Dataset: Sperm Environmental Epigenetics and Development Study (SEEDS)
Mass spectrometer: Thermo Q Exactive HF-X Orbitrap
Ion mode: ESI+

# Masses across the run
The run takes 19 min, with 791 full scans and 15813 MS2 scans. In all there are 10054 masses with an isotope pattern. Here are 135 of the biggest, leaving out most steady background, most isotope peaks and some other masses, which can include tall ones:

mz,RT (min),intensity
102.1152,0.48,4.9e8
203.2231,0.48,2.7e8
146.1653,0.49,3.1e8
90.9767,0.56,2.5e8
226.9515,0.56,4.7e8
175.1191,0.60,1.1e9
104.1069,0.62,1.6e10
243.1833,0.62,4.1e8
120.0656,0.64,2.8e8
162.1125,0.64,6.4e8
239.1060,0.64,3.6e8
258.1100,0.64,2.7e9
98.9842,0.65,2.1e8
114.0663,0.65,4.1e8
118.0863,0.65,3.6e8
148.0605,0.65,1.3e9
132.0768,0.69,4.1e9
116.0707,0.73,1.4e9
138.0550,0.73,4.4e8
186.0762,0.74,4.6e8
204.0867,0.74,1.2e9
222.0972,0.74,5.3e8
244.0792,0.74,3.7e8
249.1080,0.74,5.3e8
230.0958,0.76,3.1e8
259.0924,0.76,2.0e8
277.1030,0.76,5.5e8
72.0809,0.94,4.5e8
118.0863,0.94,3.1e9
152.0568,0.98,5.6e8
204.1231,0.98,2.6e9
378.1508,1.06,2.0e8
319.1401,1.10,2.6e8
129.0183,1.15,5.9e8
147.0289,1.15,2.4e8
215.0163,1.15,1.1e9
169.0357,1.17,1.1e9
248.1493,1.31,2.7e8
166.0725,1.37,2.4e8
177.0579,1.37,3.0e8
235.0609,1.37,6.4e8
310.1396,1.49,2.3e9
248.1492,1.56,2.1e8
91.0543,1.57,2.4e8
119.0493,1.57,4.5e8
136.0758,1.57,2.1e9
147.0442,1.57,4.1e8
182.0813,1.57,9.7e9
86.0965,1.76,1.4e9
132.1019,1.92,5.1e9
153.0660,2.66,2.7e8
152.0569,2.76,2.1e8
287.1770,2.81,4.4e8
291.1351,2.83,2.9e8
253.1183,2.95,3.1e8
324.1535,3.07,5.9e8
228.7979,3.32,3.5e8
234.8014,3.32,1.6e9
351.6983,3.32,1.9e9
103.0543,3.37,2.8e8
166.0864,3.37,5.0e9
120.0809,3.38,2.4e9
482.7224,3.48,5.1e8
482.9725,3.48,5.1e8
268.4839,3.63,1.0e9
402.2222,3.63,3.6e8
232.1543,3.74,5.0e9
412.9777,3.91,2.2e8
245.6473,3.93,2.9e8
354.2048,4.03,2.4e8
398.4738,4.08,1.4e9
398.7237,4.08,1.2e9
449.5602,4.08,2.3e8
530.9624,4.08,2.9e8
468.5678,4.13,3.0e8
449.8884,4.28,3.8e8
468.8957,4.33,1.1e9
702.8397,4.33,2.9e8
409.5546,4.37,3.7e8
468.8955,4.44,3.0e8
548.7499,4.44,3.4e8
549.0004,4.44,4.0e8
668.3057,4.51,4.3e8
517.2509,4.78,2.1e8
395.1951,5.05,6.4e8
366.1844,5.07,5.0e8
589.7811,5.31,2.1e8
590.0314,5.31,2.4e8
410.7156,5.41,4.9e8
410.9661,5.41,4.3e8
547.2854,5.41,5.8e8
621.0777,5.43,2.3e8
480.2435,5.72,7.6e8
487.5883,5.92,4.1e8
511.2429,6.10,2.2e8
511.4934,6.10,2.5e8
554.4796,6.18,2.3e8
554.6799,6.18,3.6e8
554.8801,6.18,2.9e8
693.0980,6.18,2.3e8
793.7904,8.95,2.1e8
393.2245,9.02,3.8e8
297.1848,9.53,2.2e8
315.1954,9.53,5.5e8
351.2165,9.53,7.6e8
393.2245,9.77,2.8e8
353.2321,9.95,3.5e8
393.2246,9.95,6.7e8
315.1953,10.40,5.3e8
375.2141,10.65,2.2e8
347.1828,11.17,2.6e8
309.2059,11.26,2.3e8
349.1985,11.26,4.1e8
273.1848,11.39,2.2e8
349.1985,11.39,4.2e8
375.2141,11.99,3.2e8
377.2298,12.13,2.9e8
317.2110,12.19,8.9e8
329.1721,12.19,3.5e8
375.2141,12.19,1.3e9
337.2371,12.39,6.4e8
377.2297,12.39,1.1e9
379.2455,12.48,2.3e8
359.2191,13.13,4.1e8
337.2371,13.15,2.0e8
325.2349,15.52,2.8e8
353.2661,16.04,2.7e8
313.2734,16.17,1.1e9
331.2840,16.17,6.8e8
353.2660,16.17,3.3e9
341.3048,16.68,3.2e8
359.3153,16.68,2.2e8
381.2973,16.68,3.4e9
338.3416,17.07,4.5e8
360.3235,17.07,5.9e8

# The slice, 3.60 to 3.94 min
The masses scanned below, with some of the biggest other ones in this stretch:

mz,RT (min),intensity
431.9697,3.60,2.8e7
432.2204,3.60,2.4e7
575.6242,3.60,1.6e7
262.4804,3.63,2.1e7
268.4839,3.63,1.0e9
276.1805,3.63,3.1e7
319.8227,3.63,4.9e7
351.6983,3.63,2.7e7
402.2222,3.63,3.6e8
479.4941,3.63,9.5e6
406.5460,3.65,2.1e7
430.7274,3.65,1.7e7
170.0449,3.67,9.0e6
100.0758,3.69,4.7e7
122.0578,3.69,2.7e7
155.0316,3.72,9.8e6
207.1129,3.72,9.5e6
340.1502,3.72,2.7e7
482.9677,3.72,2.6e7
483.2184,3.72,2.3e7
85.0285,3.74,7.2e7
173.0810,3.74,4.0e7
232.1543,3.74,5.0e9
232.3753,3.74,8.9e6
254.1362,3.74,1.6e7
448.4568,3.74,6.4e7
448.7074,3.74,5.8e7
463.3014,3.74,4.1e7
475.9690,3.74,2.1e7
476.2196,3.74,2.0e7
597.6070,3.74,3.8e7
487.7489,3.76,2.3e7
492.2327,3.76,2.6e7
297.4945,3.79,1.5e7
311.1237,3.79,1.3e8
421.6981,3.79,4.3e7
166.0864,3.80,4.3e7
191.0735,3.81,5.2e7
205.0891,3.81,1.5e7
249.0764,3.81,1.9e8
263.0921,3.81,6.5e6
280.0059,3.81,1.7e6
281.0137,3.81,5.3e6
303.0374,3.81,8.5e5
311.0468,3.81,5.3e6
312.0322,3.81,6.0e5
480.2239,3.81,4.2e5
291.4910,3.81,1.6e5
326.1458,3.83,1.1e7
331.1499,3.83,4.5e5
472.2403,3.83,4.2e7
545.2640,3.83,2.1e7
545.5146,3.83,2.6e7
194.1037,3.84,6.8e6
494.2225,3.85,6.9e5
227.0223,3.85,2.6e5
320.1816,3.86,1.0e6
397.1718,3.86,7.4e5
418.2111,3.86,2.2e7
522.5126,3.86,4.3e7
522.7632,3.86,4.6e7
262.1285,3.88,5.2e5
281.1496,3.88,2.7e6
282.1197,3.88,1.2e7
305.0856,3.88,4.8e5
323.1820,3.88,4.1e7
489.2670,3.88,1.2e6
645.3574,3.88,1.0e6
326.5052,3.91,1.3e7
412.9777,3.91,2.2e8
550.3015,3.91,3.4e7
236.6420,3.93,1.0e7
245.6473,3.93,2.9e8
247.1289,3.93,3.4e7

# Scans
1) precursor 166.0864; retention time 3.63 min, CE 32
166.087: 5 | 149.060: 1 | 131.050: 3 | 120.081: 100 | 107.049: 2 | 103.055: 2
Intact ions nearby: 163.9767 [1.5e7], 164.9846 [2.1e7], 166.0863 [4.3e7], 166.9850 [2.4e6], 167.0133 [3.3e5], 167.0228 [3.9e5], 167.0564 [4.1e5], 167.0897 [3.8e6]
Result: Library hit: Phenylalanine; C9H11NO2; [M+H]+; NC(Cc1ccccc1)C(=O)O. Class: Organic acids and derivatives > Carboxylic acids and derivatives.
Peaks:
166.087 C9H12NO2+ (precursor)
149.060 C9H9O2+ (NH3 lost)
131.050 C9H7O+ (H2O + NH3 lost)
120.081 C8H10N+ (CH2O2 lost)
107.049 C7H7O+ (C2H5NO lost)
103.055 C8H7+ (CH5NO2 lost)

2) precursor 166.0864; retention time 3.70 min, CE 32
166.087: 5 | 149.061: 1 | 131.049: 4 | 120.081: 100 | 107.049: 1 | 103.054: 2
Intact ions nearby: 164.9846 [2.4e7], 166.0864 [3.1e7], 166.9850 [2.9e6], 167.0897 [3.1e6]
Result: Neutral formula C9H11NO2 ([M+H]+); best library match Phenylalanine, SMILES NC(Cc1ccccc1)C(=O)O. Compound class: Organic acids and derivatives > Carboxylic acids and derivatives.
Peaks:
166.087 C9H12NO2+ (precursor)
149.061 C9H9O2+ (NH3 lost)
131.049 C9H7O+ (H2O + NH3 lost)
120.081 C8H10N+ (CH2O2 lost)
107.049 C7H7O+ (C2H5NO lost)
103.054 C8H7+ (CH5NO2 lost)

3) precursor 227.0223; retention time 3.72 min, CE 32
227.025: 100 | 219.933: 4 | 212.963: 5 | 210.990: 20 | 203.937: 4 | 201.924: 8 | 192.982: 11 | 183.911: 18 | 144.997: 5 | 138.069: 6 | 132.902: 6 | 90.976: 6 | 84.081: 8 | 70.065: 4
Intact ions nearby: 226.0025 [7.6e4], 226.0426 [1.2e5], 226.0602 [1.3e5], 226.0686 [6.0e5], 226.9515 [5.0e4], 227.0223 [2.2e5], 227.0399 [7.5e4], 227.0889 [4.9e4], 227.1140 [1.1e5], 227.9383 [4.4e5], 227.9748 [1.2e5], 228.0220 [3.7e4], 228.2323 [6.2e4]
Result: Reads as inorganic or metal-containing ion. (p = 0.80) The spectrum may be mixed.

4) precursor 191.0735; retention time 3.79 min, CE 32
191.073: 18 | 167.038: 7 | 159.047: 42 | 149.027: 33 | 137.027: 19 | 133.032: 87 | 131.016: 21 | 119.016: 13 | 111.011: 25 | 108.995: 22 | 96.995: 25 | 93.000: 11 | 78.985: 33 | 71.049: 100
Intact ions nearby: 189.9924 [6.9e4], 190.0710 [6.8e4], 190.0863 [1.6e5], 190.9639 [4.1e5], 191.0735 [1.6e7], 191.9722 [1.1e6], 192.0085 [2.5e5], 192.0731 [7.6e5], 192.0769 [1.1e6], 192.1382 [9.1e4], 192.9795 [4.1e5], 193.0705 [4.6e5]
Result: Level 4: C8H15O3S+.
Peaks:
191.073 C8H15O3S+ (precursor)
159.047 C7H11O2S+ (CH4O lost)
149.027 C5H9O3S+ (C3H6 lost)
137.027 C4H9O3S+ (C4H6 lost)
133.032 C5H9O2S+ (C3H6O lost)
131.016 C5H7O2S+ (C3H8O lost)
119.016 C4H7O2S+ (C4H8O lost)
111.011 C2H7O3S+ (C6H8 lost)
108.995 C2H5O3S+ (C6H10 lost)
96.995 CH5O3S+ (C7H10 lost)
93.000 C2H5O2S+ (C6H10O lost)
78.985 CH3O2S+
71.049 C4H7O+

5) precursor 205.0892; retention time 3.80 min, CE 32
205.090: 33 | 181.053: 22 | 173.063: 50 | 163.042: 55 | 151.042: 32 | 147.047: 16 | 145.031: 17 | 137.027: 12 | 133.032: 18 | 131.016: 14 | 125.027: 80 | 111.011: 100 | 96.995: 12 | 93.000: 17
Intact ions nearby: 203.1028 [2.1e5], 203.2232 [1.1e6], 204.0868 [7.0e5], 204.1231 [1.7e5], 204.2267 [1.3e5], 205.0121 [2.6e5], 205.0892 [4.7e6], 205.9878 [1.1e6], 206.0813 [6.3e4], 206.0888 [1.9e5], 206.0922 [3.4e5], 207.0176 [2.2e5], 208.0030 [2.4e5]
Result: Formula only (level 4): ion C9H17O3S+; adduct uncertain.
Peaks:
205.090 C9H17O3S+ (precursor)
173.063 C8H13O2S+ (CH4O lost)
163.042 C6H11O3S+ (C3H6 lost)
151.042 C5H11O3S+ (C4H6 lost)
147.047 C6H11O2S+ (C3H6O lost)
145.031 C6H9O2S+ (C3H8O lost)
137.027 C4H9O3S+ (C5H8 lost)
133.032 C5H9O2S+ (C4H8O lost)
131.016 C5H7O2S+ (C4H10O lost)
125.027 C3H9O3S+ (C6H8 lost)
111.011 C2H7O3S+ (C7H10 lost)
96.995 CH5O3S+
93.000 C2H5O2S+

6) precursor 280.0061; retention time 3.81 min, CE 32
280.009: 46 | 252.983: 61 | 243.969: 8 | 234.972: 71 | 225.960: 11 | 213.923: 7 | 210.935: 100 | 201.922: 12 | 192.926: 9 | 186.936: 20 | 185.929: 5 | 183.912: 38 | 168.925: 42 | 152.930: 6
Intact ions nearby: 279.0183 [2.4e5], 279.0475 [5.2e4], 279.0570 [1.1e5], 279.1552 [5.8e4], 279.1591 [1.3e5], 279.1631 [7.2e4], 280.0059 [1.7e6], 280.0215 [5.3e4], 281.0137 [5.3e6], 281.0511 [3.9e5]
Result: Reads as inorganic or metal-containing ion. (p = 0.65)

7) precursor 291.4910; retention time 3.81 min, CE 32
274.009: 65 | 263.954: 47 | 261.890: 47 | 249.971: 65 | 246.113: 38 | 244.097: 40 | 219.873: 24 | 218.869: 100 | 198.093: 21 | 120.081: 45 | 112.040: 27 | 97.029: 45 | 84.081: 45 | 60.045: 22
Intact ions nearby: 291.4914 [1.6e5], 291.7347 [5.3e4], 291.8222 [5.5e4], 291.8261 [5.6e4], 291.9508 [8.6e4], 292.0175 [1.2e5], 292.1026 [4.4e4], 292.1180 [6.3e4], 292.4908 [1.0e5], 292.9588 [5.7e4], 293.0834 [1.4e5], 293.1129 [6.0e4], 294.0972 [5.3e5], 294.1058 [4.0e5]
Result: Low-mass fragments fit 84.081 C5H10N+. Formula: undetermined. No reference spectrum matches. The spectrum may be mixed.

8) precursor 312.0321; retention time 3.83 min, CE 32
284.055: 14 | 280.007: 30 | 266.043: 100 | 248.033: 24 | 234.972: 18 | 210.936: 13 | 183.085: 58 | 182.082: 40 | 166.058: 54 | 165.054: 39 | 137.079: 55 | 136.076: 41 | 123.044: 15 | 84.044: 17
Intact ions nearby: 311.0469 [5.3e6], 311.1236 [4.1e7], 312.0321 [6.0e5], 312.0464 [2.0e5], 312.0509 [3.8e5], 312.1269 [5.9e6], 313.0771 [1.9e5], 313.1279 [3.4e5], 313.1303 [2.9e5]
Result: Neutral losses: CH4O to 280.007. Low-mass fragments fit 84.044 C4H6NO+. Formula: undetermined. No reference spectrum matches. The spectrum may be mixed.

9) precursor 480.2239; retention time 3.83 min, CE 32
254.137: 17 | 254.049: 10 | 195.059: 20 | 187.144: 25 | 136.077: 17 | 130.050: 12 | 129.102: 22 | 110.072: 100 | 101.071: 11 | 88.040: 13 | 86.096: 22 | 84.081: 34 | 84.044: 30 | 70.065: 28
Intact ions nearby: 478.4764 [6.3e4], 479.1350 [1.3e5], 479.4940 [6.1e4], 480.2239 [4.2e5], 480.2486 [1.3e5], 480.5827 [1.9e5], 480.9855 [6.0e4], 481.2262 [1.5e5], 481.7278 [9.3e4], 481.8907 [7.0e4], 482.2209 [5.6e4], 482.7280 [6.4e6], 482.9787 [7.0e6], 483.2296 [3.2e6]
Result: Low-mass fragments fit 130.050 C5H8NO3+, 129.102 C6H13N2O+, 110.072 C5H8N3+, 101.071 C4H9N2O+, 88.040 C3H6NO2+, 86.096 C5H12N+, 84.081 C5H10N+, 84.044 C4H6NO+, 70.065 C4H8N+. Formula: undetermined. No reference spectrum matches.

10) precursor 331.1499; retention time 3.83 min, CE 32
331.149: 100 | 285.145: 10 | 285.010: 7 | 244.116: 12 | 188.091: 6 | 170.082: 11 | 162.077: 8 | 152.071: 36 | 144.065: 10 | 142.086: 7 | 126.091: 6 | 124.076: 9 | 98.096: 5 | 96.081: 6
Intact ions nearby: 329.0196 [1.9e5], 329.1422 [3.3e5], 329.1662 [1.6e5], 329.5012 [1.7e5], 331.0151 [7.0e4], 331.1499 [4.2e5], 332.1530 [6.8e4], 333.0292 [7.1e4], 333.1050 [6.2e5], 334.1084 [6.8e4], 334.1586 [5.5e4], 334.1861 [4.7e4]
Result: Best ion formula, uncertain: C14H23N2O7+. This ion alone may not settle the call. (p = 0.74).
Peaks:
331.149 C14H23N2O7+ (precursor)
285.145 C13H21N2O5+ (CH2O2 lost)
170.082 C8H12NO3+
162.077 C6H12NO4+
152.071 C8H10NO2+
144.065 C6H10NO3+
142.086 C7H12NO2+
126.091 C7H12NO+
124.076 C7H10NO+
98.096 C6H12N+
96.081 C6H10N+

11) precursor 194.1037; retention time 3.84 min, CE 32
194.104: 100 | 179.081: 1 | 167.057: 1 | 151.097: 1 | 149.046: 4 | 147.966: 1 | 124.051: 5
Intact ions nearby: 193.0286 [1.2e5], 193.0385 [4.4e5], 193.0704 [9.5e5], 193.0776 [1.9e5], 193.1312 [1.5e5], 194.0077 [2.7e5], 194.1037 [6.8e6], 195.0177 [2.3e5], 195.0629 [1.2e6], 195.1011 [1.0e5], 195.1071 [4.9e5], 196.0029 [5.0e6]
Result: C8H12N5O+; most likely C8H11N5O as [M+H]+. No structure assigned. (p = 0.99). Likely class: Imidazopyrimidines.
Structure candidates for C8H11N5O [M+H]+, most likely first:
2-(dimethylamino)-3-methyl-7H-purin-6-one, CN(C)c1nc(=O)c2[nH]cnc2n1C 0.24
CN(C)c1nc(O)c2c(ncn2C)n1 0.14
2-(dimethylamino)-9-methyl-1H-purin-6-one, CN(C)c1nc2c(ncn2C)c(=O)[nH]1 0.10
other 0.52
Peaks:
194.104 C8H12N5O+ (precursor)
179.081 C7H9N5O+•
151.097 C7H11N4+ (HNCO lost)
149.046 C6H5N4O+ (C2H7N lost)
124.051 C5H6N3O+ (C3H6N2 lost)

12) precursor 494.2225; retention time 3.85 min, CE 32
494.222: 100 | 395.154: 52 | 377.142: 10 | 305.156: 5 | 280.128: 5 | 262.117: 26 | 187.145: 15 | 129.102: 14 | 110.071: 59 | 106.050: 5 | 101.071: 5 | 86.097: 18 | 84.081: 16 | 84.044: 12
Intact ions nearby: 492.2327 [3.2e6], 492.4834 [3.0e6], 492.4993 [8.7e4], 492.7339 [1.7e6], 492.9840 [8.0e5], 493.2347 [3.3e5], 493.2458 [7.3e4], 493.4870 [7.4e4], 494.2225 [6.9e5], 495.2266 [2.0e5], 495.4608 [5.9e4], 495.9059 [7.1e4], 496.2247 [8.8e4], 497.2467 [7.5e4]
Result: C20H33N5NaO8+; most likely C20H33N5O8 as [M+Na]+. No structure assigned. (p = 0.97).
Structure candidates for C20H33N5O8 [M+Na]+, most likely first:
CC(C)C(NC(=O)C(CC(=O)O)NC(=O)C(CCCCN)NC(=O)C1CCC(=O)N1)C(=O)O (in silico) 0.13
other 0.87
Peaks:
494.222 C20H33N5NaO8+ (precursor)
395.154 C15H24N4NaO7+ (C5H9NO lost)
305.156 C12H26NaO7+
280.128 C11H19N3NaO4+
262.117 C11H17N3NaO3+
187.145 C9H19N2O2+
129.102 C6H13N2O+
110.071 C5H8N3+
106.050 C3H8NO3+
101.071 C4H9N2O+
86.097 C5H12N+
84.081 C5H10N+
84.044 C4H6NO+

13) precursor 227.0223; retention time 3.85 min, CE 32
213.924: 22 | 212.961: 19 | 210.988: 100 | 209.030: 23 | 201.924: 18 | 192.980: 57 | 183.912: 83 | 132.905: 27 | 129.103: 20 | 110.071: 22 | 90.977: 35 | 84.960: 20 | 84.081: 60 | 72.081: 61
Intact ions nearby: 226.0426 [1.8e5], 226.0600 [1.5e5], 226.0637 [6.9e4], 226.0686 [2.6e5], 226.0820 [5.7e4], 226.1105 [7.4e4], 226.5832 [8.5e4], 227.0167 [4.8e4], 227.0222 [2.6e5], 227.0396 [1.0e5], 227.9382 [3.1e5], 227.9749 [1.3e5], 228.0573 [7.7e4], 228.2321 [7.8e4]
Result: Reads as inorganic or metal-containing ion. (p = 0.80) The spectrum may be mixed.

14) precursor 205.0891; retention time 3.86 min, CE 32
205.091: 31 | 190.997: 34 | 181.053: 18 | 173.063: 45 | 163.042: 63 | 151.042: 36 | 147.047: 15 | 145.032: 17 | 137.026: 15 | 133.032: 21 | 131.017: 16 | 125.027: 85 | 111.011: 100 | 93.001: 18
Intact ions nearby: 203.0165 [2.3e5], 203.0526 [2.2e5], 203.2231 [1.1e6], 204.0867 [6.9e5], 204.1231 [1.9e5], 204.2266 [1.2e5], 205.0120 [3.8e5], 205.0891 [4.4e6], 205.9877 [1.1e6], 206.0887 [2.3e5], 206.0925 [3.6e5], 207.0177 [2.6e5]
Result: Neutral losses: CH4O to 173.063, C3H6 to 163.042, C5H8 to 137.026. Tentative formulas, best first: C9H17O3S+ 0.89. Under C9H17O3S+: fragments: 173.063 C8H13O2S+, 163.042 C6H11O3S+, 151.042 C5H11O3S+, 147.047 C6H11O2S+, 145.032 C6H9O2S+, 137.026 C4H9O3S+, 133.032 C5H9O2S+, 131.017 C5H7O2S+, 125.027 C3H9O3S+, 111.011 C2H7O3S+, 93.001 C2H5O2S+. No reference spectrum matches.

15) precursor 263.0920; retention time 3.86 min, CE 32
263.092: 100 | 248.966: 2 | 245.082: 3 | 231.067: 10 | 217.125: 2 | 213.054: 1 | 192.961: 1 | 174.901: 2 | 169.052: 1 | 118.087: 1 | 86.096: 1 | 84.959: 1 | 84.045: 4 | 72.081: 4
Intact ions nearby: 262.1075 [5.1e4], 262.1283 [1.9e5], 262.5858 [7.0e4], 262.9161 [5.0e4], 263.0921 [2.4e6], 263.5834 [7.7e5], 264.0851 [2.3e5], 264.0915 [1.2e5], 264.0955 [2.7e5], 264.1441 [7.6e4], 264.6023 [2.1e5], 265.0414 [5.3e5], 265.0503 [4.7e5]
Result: Neutral losses: H2O to 245.082, CH4O to 231.067. Low-mass fragments fit 118.087 C5H12NO2+, 86.096 C5H12N+, 84.045 C4H6NO+, 72.081 C4H10N+. Formula: undetermined. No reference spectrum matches.

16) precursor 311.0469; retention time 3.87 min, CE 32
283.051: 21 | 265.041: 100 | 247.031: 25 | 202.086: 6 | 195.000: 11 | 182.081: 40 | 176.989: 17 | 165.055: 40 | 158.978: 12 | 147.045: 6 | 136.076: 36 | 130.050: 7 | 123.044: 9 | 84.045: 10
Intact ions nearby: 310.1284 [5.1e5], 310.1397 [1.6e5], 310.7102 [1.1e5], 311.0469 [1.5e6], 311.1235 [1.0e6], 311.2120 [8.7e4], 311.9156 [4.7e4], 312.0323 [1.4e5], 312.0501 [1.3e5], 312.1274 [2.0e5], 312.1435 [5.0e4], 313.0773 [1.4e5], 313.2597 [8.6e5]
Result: Neutral losses: CO to 283.051, CH2O2 to 265.041, CH2O2 + H2O to 247.031. Low-mass fragments fit 130.050 C5H8NO3+, 84.045 C4H6NO+. Formula: undetermined. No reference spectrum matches.

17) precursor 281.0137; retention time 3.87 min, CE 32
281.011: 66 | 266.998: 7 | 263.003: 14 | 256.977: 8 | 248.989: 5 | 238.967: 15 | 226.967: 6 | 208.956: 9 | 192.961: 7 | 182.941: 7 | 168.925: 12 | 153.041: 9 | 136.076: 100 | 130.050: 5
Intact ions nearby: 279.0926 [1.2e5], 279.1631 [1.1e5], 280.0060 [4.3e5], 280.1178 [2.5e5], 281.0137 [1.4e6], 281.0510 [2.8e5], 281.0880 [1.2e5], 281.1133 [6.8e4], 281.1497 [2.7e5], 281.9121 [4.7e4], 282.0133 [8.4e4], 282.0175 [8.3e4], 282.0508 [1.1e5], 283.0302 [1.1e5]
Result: Reads as inorganic or metal-containing ion. A better scan would help confirm this. (p = 0.78)

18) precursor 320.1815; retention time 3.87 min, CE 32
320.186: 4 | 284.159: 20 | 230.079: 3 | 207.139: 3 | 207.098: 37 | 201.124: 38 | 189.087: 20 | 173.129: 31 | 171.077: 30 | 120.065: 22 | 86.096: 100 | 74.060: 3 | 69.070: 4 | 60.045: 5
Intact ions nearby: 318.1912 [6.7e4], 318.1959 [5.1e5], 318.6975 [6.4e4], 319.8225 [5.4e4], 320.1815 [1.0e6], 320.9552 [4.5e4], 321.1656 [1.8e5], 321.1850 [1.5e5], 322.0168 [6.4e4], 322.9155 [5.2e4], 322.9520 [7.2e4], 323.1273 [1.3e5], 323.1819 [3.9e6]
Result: C13H26N3O6+; most likely C13H25N3O6 as [M+H]+. No structure assigned. (p = 0.98). Likely class: Polypeptides.
Structure candidates for C13H25N3O6 [M+H]+, most likely first:
Leu-Ser-Thr, CC(C)CC(N)C(=O)NC(CO)C(=O)NC(C(=O)O)C(C)O 0.21
Ile-Ser-Thr, CCC(C)C(N)C(=O)NC(CO)C(=O)NC(C(=O)O)C(C)O 0.04
other 0.75
Peaks:
320.186 C13H26N3O6+ (precursor)
207.098 C7H15N2O5+
201.124 C9H17N2O3+
189.087 C7H13N2O4+
173.129 C8H17N2O2+
171.077 C7H11N2O3+
120.065 C4H10NO3+
86.096 C5H12N+
60.045 C2H6NO+

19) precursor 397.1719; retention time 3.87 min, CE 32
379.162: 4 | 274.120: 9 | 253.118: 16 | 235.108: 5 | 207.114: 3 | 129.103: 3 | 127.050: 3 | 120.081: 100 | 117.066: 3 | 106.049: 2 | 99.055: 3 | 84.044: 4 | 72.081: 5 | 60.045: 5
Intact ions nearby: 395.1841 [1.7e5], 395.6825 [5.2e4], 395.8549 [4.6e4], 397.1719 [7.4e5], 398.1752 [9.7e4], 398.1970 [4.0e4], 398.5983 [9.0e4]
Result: C17H25N4O7+; most likely C17H24N4O7 as [M+H]+. No structure assigned. (p = 0.99). Likely class: Polypeptides.
Structure candidates for C17H24N4O7 [M+H]+, most likely first:
NCC(=O)NC(CO)C(=O)NC(Cc1ccccc1)C(=O)NC(CO)C(=O)O (in silico) 0.22
other 0.78
Peaks:
379.162 C17H23N4O6+ (H2O lost)
274.120 C14H16N3O3+
253.118 C12H17N2O4+
235.108 C12H15N2O3+
120.081 C8H10N+
72.081 C4H10N+
60.045 C2H6NO+

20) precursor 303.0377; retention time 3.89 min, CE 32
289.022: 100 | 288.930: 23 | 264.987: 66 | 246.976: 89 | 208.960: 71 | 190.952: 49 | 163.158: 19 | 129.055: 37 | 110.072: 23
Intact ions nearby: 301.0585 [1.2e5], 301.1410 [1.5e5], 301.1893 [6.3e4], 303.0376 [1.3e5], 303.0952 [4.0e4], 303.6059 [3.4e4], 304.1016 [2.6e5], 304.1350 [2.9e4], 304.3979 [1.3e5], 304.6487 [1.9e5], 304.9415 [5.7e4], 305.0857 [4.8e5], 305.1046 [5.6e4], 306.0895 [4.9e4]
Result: Neutral losses: C4H8 to 246.976. Tentative formulas, best first: C10H12N2O7P+ 0.54. The first would be C10H11N2O7P as [M+H]+. Under C10H12N2O7P+: assigned product ions: 289.022 C9H10N2O7P+, 246.976 C6H4N2O7P+, 208.960 C3H2N2O7P+, 129.055 C6H9O3+. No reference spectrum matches.

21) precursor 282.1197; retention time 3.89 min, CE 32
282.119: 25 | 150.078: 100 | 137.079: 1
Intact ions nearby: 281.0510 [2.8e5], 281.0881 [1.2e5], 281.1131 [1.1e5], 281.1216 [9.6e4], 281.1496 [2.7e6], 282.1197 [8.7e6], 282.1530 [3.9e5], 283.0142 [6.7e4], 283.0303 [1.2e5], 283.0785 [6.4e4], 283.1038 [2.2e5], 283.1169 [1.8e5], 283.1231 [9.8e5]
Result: The ion is C11H16N5O4+. (p = 1.00).
Peaks:
282.119 C11H16N5O4+ (precursor)
150.078 C6H8N5+

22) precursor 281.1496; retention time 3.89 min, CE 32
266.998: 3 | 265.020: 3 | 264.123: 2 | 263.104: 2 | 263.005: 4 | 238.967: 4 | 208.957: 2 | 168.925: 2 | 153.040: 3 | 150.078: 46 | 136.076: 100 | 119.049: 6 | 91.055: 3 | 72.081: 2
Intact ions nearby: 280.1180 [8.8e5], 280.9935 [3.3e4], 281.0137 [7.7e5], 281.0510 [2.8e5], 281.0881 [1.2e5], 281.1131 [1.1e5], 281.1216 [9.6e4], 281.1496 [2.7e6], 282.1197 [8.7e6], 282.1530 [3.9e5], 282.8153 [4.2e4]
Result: Tentatively Tyrosyl-Valine, CC(C)C(NC(=O)C(N)Cc1ccc(O)cc1)C(=O)O or a related isomer (C14H20N2O4, [M+H]+). (p = 0.58).
Structure candidates for C14H20N2O4 [M+H]+, most likely first:
Tyrosyl-Valine, CC(C)C(NC(=O)C(N)Cc1ccc(O)cc1)C(=O)O 0.10
other 0.90
Peaks:
136.076 C8H10NO+
119.049 C8H7O+

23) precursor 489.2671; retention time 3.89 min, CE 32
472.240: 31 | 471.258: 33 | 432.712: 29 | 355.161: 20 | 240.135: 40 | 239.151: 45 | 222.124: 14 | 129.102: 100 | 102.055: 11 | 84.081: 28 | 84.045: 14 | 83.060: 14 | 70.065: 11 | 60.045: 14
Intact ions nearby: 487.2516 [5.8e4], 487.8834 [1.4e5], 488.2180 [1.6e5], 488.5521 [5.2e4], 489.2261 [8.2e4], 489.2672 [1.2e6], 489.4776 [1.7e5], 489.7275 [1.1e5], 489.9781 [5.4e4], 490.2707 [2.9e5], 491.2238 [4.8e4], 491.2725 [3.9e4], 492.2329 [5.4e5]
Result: Neutral losses: NH3 to 472.240, H2O to 471.258. Tentative formulas, best first: C20H37N6O8+ 0.59; C23H38N4NaO6+ 0.08. Under C20H37N6O8+: fragments: 472.240 C20H34N5O8+, 471.258 C20H35N6O7+, 355.161 C15H23N4O6+, 240.135 C11H18N3O3+, 239.151 C11H19N4O2+, 222.124 C11H16N3O2+, 129.102 C6H13N2O+, 102.055 C4H8NO2+, 84.081 C5H10N+, 84.045 C4H6NO+, 83.060 C4H7N2+, 70.065 C4H8N+, 60.045 C2H6NO+. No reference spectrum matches.

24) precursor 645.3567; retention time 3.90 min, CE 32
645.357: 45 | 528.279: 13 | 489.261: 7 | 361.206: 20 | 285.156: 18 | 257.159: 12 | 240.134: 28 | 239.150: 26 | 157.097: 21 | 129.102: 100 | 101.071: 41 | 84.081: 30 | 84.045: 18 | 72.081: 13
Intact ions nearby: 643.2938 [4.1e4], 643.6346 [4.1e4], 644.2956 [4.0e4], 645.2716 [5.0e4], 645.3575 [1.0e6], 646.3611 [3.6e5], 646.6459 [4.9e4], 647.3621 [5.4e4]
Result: Low-mass fragments fit 157.097 C7H13N2O2+, 129.102 C6H13N2O+, 101.071 C4H9N2O+, 84.081 C5H10N+, 84.045 C4H6NO+, 72.081 C4H10N+. Formula: undetermined. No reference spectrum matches.

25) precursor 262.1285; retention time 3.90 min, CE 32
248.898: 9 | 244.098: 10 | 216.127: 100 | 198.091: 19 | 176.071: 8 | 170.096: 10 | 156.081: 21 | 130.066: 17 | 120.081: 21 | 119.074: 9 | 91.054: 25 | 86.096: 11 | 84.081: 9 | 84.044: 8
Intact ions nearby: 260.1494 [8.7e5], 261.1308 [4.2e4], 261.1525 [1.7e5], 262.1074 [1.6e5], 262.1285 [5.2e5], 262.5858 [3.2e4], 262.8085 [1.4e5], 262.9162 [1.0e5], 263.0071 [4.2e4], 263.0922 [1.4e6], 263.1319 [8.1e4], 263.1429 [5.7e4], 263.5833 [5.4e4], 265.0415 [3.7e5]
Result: Best ion formula, uncertain: C11H20NO6+. The call may need more than this one scan. Some main peaks are unassigned, so the spectrum may be mixed.

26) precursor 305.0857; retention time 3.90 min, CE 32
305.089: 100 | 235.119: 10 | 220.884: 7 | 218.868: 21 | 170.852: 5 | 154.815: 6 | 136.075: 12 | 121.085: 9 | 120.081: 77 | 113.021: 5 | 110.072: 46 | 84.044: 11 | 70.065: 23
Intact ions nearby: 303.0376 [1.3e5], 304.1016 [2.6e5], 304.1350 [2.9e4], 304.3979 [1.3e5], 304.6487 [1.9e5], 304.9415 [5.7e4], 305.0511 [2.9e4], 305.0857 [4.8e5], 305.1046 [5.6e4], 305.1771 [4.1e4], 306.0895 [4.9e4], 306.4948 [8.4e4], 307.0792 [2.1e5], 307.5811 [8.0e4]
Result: Low-mass fragments fit 110.072 C5H8N3+, 84.044 C4H6NO+, 70.065 C4H8N+. Tentative formulas, best first: C11H14N4NaO5+ 0.19. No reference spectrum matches. The spectrum may be mixed.

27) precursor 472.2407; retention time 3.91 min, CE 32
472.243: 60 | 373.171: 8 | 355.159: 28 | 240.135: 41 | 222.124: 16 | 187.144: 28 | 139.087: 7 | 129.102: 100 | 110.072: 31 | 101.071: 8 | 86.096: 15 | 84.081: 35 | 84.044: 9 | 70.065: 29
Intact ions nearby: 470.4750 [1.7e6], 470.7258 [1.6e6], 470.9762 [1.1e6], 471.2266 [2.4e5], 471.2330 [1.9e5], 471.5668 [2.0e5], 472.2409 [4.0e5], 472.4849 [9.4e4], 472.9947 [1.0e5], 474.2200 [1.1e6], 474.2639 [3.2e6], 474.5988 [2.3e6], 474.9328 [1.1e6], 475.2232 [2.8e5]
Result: C20H34N5O8+; most likely C20H33N5O8 as [M+H]+. No structure assigned. (p = 0.79).
Structure candidates for C20H35N5O9 [M+H-H2O]+, most likely first:
CC(C)C(NC(=O)C(CC(=O)O)NC(=O)C(CCCCN)NC(=O)C(N)CCC(=O)O)C(=O)O (in silico) 0.15
other 0.85
Peaks:
472.243 C20H34N5O8+ (precursor)
240.135 C11H18N3O3+
222.124 C11H16N3O2+
187.144 C9H19N2O2+
139.087 C7H11N2O+
129.102 C6H13N2O+
110.072 C5H8N3+
101.071 C4H9N2O+
86.096 C5H12N+
84.081 C5H10N+
84.044 C4H6NO+
70.065 C4H8N+

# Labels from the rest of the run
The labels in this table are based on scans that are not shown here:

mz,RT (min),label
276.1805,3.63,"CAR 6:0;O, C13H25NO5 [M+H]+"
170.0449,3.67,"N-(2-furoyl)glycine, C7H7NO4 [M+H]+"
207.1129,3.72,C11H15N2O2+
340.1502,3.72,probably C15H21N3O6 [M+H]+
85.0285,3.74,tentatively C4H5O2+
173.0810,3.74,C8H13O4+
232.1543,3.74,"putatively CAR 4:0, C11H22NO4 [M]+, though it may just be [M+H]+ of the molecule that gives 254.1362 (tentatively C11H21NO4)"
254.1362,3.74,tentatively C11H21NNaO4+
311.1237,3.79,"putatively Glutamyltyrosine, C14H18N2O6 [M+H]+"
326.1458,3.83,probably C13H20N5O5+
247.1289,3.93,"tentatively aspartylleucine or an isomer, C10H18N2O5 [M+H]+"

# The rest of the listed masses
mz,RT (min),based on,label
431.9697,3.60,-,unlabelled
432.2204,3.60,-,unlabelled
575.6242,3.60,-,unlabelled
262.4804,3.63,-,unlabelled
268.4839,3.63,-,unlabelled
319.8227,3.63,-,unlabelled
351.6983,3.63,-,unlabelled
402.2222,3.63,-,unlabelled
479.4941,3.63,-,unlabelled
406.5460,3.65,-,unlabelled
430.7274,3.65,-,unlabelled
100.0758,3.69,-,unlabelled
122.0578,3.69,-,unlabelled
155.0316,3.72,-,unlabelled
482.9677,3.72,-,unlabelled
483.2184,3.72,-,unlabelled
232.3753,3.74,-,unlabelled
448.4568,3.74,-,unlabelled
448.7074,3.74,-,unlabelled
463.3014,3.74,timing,probably [2M+H]+ of the molecule that gives 254.1362 (tentatively C11H21NO4)
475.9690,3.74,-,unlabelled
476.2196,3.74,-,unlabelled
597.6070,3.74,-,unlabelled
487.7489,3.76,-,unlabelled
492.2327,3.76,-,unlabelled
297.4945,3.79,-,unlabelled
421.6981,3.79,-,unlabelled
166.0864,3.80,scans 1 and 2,"putatively Phenylalanine, C9H11NO2 [M+H]+"
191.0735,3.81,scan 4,C8H15O3S+
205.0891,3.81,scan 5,C9H17O3S+
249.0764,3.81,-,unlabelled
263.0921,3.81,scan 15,unlabelled
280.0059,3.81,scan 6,probably an inorganic or metal-containing ion
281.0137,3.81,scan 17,probably an inorganic or metal-containing ion
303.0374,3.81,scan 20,unlabelled
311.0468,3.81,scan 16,unlabelled
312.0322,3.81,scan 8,unlabelled
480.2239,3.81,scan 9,unlabelled
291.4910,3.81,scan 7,unlabelled
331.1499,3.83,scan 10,tentatively C14H23N2O7+
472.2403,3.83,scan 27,probably C20H33N5O8 [M+H]+
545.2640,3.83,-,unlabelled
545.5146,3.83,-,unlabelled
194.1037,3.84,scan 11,probably C8H11N5O [M+H]+
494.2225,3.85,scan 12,probably C20H33N5O8 [M+Na]+
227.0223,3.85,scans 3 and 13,probably an inorganic or metal-containing ion
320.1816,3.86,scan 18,probably C13H25N3O6 [M+H]+
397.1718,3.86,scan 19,probably C17H24N4O7 [M+H]+
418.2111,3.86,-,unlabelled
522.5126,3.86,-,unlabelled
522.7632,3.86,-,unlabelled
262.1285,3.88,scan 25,tentatively C11H20NO6+ (the spectrum may be mixed)
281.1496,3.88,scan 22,"tentatively Tyrosyl-Valine or an isomer, C14H20N2O4 [M+H]+"
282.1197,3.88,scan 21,C11H16N5O4+
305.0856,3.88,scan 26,unlabelled
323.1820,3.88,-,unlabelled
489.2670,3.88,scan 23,unlabelled
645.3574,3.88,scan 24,unlabelled
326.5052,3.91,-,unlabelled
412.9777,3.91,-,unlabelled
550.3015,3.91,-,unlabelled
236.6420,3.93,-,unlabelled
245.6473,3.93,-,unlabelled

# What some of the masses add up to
- At 3.74 min, 2 masses probably come from one molecule, C11H21NO4: 254.1362 [M+Na]+ and 463.3014 [2M+H]+.